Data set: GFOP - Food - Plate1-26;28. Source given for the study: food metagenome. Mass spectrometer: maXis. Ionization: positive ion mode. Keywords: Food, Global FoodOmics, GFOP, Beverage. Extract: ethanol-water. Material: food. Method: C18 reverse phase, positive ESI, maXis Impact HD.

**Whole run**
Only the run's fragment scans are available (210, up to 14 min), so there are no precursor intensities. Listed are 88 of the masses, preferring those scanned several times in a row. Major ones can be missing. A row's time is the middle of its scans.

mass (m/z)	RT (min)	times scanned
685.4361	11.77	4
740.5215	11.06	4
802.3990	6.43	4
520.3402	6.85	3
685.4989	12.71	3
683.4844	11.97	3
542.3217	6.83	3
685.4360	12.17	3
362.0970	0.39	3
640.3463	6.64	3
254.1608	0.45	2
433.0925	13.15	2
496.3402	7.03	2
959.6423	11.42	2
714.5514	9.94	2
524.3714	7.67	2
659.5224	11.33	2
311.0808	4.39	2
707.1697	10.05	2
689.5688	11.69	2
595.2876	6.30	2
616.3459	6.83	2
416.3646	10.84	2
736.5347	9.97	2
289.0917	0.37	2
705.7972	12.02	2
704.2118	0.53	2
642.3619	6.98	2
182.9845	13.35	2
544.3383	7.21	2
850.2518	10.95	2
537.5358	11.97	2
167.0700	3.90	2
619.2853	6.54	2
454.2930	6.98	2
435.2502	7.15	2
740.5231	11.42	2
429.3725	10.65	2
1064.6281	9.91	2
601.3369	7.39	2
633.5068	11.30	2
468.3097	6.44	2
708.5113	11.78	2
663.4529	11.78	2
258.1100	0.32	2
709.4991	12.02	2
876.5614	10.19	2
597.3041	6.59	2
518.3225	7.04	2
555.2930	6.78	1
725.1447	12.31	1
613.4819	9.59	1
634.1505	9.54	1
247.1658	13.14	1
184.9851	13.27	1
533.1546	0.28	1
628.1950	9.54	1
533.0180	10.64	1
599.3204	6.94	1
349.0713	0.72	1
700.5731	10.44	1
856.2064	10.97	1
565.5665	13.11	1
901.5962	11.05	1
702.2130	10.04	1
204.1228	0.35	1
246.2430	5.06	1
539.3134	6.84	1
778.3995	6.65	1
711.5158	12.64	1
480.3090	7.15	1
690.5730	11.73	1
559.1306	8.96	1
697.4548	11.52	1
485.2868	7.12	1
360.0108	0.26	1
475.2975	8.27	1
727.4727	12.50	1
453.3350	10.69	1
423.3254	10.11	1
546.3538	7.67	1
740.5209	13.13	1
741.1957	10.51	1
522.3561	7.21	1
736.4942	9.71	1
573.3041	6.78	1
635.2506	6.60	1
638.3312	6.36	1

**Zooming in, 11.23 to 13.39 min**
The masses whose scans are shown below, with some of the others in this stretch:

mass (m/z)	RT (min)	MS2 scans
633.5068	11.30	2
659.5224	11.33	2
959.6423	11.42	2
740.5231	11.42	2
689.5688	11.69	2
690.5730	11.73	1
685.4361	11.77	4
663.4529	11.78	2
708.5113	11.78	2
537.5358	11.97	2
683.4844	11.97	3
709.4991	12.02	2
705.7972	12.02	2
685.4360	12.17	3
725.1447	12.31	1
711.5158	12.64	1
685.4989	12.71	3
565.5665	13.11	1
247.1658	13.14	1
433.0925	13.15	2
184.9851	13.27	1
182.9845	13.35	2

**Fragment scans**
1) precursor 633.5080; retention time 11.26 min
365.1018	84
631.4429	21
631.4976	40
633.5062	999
Ion formula probably C39H69O6+. This scan alone may not settle the call.

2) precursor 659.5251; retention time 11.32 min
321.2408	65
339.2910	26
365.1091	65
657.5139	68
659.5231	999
The ion is C39H72NaO6+. This scan alone may not settle the call.

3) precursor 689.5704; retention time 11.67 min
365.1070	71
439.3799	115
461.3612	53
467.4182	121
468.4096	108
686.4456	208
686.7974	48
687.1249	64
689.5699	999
The ion is C41H78NaO6+. This scan alone may not settle the call.

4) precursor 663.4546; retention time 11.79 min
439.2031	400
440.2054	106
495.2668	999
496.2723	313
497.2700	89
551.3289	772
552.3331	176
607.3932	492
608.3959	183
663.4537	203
Fragment formulas: 551.3289 C34H48O4P+, 495.2668 C30H40O4P+, 439.2031 C26H32O4P+. [M+H]+, C42H63O4P, CC(C)(C)c1ccc(OP(=O)(Oc2ccc(C(C)(C)C)cc2C(C)(C)C)Oc2ccc(C(C)(C)C)cc2C(C)(C)C)c(C(C)(C)C)c1, Tris(2,4-di-tert-butylphenyl)phosphate [level 2]

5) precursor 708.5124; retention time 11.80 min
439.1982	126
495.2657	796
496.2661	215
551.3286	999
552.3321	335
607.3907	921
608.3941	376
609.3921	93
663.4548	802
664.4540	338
Ranked ion formulas (unconfirmed): C44H71NO4P+, score 0.12. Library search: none.

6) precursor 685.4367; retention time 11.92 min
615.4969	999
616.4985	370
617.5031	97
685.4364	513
Elutes with scan 4, and together they fit one molecule, C42H63O4P, as [M+H]+ there and [M+Na]+ here. The ion is then C42H63NaO4P+.

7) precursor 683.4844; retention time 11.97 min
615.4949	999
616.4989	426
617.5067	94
Ranked ion formulas (unconfirmed): C39H72O5PS+, score 0.16. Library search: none.

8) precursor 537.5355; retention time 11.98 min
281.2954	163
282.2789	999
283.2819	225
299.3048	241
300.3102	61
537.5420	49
Fragments: 299.3048 C18H39N2O+, 282.2789 C18H36NO+. Tentatively N-[2-(hexadecanoylamino)ethyl]hexadecanamide, CCCCCCCCCCCCCCCC(=O)NCCNC(=O)CCCCCCCCCCCCCCC or a related isomer (C34H68N2O2, [M+H]+). Class: Fatty Acyls.

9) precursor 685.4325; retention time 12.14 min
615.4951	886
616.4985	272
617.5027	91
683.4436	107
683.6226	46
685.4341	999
Likely siloxane background ion. This scan alone may not settle the call.

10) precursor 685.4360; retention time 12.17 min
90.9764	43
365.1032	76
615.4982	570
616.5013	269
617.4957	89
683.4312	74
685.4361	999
Likely siloxane background ion. This scan alone may not settle the call.

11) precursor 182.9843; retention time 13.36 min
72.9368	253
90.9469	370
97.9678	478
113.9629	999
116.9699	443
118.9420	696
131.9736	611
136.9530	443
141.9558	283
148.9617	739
Likely inorganic or metal-containing ion.

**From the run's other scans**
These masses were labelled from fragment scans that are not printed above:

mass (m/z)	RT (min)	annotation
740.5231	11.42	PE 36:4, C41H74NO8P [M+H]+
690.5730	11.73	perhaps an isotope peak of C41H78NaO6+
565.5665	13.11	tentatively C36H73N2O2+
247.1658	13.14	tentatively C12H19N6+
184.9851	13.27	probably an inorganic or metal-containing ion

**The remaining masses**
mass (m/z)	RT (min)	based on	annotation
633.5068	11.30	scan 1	tentatively C39H69O6+
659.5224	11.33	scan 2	probably C39H72NaO6+
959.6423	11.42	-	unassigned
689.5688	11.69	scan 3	probably C41H78NaO6+
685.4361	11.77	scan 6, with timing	probably [M+Na]+ of the molecule that gives 663.4529 (putatively Tris(2,4-di-tert-butylphenyl)phosphate), usually a lab contaminant
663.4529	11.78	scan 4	putatively Tris(2,4-di-tert-butylphenyl)phosphate, C42H63O4P [M+H]+, usually a lab contaminant
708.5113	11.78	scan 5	unassigned
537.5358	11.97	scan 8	tentatively N-[2-(hexadecanoylamino)ethyl]hexadecanamide or an isomer, C34H68N2O2 [M+H]+, usually a lab contaminant
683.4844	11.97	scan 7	unassigned
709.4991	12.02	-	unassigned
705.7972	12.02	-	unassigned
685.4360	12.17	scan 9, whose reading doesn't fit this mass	unassigned
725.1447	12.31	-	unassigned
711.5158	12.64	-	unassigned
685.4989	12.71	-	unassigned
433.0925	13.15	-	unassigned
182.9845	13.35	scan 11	probably an inorganic or metal-containing ion

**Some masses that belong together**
- At 11.78 min, 2 masses probably come from one molecule, putatively Tris(2,4-di-tert-butylphenyl)phosphate (C42H63O4P), usually a lab contaminant: 663.4529 [M+H]+ and 685.4361 [M+Na]+.